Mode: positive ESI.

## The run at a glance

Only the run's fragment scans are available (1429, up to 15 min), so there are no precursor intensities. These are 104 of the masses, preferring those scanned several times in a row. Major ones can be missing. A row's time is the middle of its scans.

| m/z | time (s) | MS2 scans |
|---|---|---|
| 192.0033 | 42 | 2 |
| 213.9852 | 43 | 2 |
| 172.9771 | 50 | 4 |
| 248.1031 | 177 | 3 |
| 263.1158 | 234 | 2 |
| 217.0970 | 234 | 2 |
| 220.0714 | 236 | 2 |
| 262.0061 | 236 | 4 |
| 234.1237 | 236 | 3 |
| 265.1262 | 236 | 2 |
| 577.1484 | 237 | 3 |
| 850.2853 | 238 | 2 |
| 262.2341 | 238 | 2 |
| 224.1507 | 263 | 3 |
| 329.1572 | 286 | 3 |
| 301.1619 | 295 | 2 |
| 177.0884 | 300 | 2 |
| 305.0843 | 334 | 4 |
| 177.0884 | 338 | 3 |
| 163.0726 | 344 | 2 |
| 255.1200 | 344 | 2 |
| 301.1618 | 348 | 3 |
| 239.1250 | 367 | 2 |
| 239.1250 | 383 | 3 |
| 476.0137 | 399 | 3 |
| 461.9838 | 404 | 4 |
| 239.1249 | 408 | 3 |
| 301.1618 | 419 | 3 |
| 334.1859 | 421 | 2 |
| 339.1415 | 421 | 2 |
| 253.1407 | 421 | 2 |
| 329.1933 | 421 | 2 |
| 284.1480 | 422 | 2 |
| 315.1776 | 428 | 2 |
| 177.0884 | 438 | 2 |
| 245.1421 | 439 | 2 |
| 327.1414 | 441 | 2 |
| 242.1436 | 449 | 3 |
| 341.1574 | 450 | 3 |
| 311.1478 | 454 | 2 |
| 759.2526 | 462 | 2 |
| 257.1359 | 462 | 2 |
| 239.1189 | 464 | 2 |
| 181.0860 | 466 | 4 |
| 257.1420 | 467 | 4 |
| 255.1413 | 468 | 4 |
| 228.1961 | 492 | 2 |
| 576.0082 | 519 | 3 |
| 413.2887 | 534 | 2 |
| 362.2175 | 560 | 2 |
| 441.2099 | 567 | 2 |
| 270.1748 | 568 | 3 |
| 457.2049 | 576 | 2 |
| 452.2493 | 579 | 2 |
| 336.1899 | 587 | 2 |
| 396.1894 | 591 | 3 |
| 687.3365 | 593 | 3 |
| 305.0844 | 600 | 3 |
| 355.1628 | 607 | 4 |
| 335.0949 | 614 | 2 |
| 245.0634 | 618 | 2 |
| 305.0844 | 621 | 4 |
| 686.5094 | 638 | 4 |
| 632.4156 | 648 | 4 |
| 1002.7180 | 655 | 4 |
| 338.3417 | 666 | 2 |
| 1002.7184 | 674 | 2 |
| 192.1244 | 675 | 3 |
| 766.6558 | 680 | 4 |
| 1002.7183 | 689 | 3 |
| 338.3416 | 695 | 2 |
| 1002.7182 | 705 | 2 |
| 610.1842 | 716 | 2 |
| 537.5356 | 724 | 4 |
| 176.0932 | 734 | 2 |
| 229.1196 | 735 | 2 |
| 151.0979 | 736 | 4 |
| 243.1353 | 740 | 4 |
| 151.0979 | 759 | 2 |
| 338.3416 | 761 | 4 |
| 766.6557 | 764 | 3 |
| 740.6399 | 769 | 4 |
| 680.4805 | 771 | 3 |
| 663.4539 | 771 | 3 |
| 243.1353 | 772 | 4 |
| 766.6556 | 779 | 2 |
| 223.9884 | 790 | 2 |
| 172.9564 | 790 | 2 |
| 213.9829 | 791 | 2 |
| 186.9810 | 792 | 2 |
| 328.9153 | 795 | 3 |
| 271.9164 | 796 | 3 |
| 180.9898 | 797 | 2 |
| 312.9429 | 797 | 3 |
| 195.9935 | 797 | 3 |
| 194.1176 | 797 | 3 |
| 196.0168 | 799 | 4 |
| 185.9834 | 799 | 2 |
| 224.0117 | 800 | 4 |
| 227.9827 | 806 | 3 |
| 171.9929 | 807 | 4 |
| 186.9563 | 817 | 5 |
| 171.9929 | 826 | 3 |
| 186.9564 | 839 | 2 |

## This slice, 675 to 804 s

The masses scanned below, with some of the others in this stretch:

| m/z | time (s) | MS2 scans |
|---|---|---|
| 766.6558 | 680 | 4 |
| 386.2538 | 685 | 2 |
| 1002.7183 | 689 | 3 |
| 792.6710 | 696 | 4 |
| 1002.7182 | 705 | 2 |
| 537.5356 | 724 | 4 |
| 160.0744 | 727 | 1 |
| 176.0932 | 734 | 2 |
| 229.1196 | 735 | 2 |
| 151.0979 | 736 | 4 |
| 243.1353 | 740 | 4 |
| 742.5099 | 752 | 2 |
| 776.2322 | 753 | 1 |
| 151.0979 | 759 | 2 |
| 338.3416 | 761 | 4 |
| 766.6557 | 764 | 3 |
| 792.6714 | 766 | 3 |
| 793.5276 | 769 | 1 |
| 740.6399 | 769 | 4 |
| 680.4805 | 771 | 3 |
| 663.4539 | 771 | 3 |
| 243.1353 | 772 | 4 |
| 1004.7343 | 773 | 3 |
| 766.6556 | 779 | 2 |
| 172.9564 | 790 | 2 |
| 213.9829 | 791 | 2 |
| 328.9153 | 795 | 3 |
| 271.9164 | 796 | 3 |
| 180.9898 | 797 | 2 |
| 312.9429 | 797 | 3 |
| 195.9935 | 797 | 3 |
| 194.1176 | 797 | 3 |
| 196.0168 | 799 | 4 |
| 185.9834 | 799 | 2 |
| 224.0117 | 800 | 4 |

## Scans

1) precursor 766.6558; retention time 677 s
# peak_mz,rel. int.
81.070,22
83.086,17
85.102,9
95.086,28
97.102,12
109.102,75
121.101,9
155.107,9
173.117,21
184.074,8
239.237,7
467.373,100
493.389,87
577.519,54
Tentative composition C46H88NO7+.
Annotated peaks:
  81.070 C6H9+
  83.086 C6H11+
  85.102 C6H13+
  95.086 C7H11+
  97.102 C7H13+
  109.102 C8H13+
  121.101 C9H13+
  155.107 C9H15O2+
  173.117 C9H17O3+
  239.237 C16H31O+
  467.373 C28H51O5+
  493.389 C30H53O5+
  577.519 C37H69O4+ (C9H19NO3 lost)

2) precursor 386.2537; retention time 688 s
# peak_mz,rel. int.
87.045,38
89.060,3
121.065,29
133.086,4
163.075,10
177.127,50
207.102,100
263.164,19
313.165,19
Likely Cc1cc(CCC(=O)OCCOCCOCCO)cc(C(C)(C)C)c1O (C20H32O6, [M+NH4]+). (p = 0.80). Class: Benzene and substituted derivatives.
Annotated peaks:
  87.045 C4H7O2+
  121.065 C8H9O+
  133.086 C6H13O3+ (*CCOCCOCCO)
  163.075 C10H11O2+
  177.127 C12H17O+ (*Cc1cc(C)c(O)c(C(C)(C)C)c1)
  207.102 C12H15O3+
  313.165 C16H25O6+ (*c1cc(CCC(=O)OCCOCCOCCO)cc(C)c1O)
Candidates for C20H32O6 [M+NH4]+, with the chance of each:
  Cc1cc(CCC(=O)OCCOCCOCCO)cc(C(C)(C)C)c1O, p=80%
  something else, p=20%

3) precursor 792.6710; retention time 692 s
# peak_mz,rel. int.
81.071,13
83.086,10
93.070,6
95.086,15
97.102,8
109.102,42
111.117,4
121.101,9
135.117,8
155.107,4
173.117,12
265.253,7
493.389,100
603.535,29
Tentative composition C48H90NO7+.
Annotated peaks:
  81.071 C6H9+
  83.086 C6H11+
  93.070 C7H9+
  95.086 C7H11+
  97.102 C7H13+
  109.102 C8H13+
  121.101 C9H13+
  135.117 C10H15+
  155.107 C9H15O2+
  173.117 C9H17O3+
  265.253 C18H33O+
  493.389 C30H53O5+
  603.535 C39H71O4+ (C9H19NO3 lost)

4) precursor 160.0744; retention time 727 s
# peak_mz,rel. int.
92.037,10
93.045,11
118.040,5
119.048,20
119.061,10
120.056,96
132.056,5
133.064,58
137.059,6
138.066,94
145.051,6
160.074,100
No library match. No formula scored well. Neutral losses: HCN to 133.064. Small ions: 145.051 C7H5N4+, 132.056 C7H6N3+, 120.056 C6H6N3+, 119.061 C7H7N2+, 118.040 C6H4N3+, 93.045 C5H5N2+.

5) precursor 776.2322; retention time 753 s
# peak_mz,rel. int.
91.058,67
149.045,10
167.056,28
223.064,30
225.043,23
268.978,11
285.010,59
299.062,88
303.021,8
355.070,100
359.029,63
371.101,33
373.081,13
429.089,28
Likely siloxane background ion. (p = 0.95)

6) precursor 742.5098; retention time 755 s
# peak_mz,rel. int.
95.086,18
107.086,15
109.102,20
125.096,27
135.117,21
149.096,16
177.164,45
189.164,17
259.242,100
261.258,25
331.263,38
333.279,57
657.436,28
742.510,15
[M+NH4]+ of C40H68O11; a weak lead is Nigericin, COC1CC(CC2CCC(C)C(C(C)C(=O)O)O2)OC2(OC(C)(C3CCC(C)(C4OC(C5OC(O)(CO)C(C)CC5C)CC4C)O3)CC2C)C1C or something close to it. (p = 0.69).
Annotated peaks:
  95.086 C7H11+
  107.086 C8H11+
  109.102 C8H13+
  125.096 C8H13O+
  135.117 C10H15+
  149.096 C10H13O+
  177.164 C13H21+
  189.164 C14H21+
  259.242 C19H31+
  261.258 C19H33+
  333.279 C22H37O2+
  657.436 C39H61O8+
  742.510 C40H72NO11+ precursor
Candidates for C40H68O11 [M+NH4]+, with the chance of each:
  Nigericin, COC1CC(CC2CCC(C)C(C(C)C(=O)O)O2)OC2(OC(C)(C3CCC(C)(C4OC(C5OC(O)(CO)C(C)CC5C)CC4C)O3)CC2C)C1C, p=17%
  Abierixin, COC1CC(CC(O)CCC(C)C=C(C)C(=O)O)OC2(OC(C)(C3CCC(C)(C4OC(C5OC(O)(CO)C(C)CC5C)CC4C)O3)CC2C)C1C, p=6%
  CC1CC(C)C(O)(CO)OC1C1CC(C)C(C2(C)CCC(C3(C)CC(C)C4(OC(CC5CCC(C)C(C(C)C(=O)O)O5)CC(CO)C4C)O3)O2)O1, p=3%
  something else, p=74%

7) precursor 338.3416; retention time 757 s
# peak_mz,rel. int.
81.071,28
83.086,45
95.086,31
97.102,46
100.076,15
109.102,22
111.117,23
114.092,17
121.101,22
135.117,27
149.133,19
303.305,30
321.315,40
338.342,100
Likely formula C22H43NO ([M+H]+, ion C22H44NO+). (p = 0.98).
Annotated peaks:
  81.071 C6H9+
  83.086 C6H11+
  95.086 C7H11+
  97.102 C7H13+
  100.076 C5H10NO+
  109.102 C8H13+
  111.117 C8H15+
  114.092 C6H12NO+
  121.101 C9H13+
  135.117 C10H15+
  149.133 C11H17+
  303.305 C22H39+ (H2O + NH3 lost)
  321.315 C22H41O+ (NH3 lost)
  338.342 C22H44NO+ precursor

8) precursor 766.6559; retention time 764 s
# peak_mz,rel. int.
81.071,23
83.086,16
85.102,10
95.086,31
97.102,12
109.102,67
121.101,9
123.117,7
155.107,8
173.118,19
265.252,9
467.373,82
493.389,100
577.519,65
Tentative composition C46H88NO7+.
Annotated peaks:
  81.071 C6H9+
  83.086 C6H11+
  85.102 C6H13+
  95.086 C7H11+
  97.102 C7H13+
  109.102 C8H13+
  121.101 C9H13+
  123.117 C9H15+
  155.107 C9H15O2+
  173.118 C9H17O3+
  467.373 C28H51O5+
  493.389 C30H53O5+
  577.519 C37H69O4+ (C9H19NO3 lost)

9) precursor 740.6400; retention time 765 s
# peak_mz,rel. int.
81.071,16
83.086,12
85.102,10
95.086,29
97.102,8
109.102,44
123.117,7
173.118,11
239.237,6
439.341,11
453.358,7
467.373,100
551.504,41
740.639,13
Tentative composition C44H86NO7+.
Annotated peaks:
  81.071 C6H9+
  83.086 C6H11+
  85.102 C6H13+
  95.086 C7H11+
  97.102 C7H13+
  109.102 C8H13+
  123.117 C9H15+
  173.118 C9H17O3+
  453.358 C27H49O5+
  467.373 C28H51O5+
  551.504 C35H67O4+ (C9H19NO3 lost)
  740.639 C44H86NO7+ precursor

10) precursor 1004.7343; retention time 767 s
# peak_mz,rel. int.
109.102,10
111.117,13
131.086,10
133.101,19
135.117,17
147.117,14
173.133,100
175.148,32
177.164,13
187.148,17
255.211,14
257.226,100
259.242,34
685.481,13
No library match. No formula scored well. Small ions: 173.133 C13H17+, 147.117 C11H15+, 135.117 C10H15+, 133.101 C10H13+, 131.086 C10H11+, 111.117 C8H15+, 109.102 C8H13+.

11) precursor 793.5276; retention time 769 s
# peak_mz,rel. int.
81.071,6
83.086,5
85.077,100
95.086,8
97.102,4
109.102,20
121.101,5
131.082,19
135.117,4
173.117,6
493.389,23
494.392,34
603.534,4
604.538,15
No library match. No formula scored well. Small ions: 131.082 C5H11N2O2+, 121.101 C9H13+, 109.102 C8H13+, 95.086 C7H11+, 85.077 C4H9N2+, 83.086 C6H11+, 81.071 C6H9+.

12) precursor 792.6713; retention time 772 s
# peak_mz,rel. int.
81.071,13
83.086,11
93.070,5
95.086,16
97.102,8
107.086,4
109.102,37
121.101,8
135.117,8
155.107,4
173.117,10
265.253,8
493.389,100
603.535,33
Tentative composition C48H90NO7+.
Annotated peaks:
  81.071 C6H9+
  83.086 C6H11+
  93.070 C7H9+
  95.086 C7H11+
  97.102 C7H13+
  109.102 C8H13+
  121.101 C9H13+
  135.117 C10H15+
  173.117 C9H17O3+
  265.253 C18H33O+
  493.389 C30H53O5+
  603.535 C39H71O4+ (C9H19NO3 lost)

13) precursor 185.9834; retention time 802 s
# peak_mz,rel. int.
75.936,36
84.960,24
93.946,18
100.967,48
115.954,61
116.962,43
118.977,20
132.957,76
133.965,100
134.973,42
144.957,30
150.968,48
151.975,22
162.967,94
Likely inorganic or metal-containing ion. (p = 0.80)

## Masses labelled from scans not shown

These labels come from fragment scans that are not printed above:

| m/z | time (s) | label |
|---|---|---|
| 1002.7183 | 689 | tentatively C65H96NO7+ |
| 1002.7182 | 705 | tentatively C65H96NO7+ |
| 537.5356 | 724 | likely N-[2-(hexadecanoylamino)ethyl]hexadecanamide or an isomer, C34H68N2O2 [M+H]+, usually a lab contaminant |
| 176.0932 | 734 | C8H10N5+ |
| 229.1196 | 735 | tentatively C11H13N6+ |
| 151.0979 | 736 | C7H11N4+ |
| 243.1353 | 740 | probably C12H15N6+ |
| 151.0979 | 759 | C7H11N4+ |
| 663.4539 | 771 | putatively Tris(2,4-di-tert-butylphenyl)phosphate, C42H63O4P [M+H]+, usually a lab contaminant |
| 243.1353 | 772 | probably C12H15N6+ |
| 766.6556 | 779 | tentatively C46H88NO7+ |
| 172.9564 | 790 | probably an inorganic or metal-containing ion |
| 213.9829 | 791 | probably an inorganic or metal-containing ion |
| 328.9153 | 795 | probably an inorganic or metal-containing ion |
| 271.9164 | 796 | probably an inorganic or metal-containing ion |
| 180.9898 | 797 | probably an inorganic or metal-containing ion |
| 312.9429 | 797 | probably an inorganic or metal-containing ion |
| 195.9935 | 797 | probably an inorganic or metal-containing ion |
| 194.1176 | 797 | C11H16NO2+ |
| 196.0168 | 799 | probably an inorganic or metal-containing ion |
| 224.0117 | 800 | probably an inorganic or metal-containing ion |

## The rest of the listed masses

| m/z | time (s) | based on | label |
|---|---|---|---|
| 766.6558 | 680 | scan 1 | tentatively C46H88NO7+ |
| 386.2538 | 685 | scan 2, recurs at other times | likely Cc1cc(CCC(=O)OCCOCCOCCO)cc(C(C)(C)C)c1O, C20H32O6 [M+NH4]+, usually a lab contaminant (perhaps background, or a peak's tail) |
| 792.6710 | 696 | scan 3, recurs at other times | tentatively C48H90NO7+ (perhaps background, or a peak's tail) |
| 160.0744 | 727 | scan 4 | unassigned |
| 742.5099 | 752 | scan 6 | tentatively Nigericin or an isomer, C40H68O11 [M+NH4]+ |
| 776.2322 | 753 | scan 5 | probably a siloxane background ion |
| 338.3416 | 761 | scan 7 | probably C22H43NO [M+H]+ |
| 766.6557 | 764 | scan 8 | tentatively C46H88NO7+ |
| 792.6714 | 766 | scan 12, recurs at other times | tentatively C48H90NO7+ (perhaps background, or a peak's tail) |
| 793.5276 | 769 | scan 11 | unassigned |
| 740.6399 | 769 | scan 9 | tentatively C44H86NO7+ |
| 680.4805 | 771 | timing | probably [M+NH4]+ of the molecule that gives 663.4539 (putatively Tris(2,4-di-tert-butylphenyl)phosphate), usually a lab contaminant |
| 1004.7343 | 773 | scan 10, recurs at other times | unassigned (perhaps background, or a peak's tail) |
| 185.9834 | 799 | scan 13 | probably an inorganic or metal-containing ion |

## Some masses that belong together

- At 771 s, 2 masses probably come from one molecule, putatively Tris(2,4-di-tert-butylphenyl)phosphate (C42H63O4P), usually a lab contaminant: 663.4539 [M+H]+ and 680.4805 [M+NH4]+.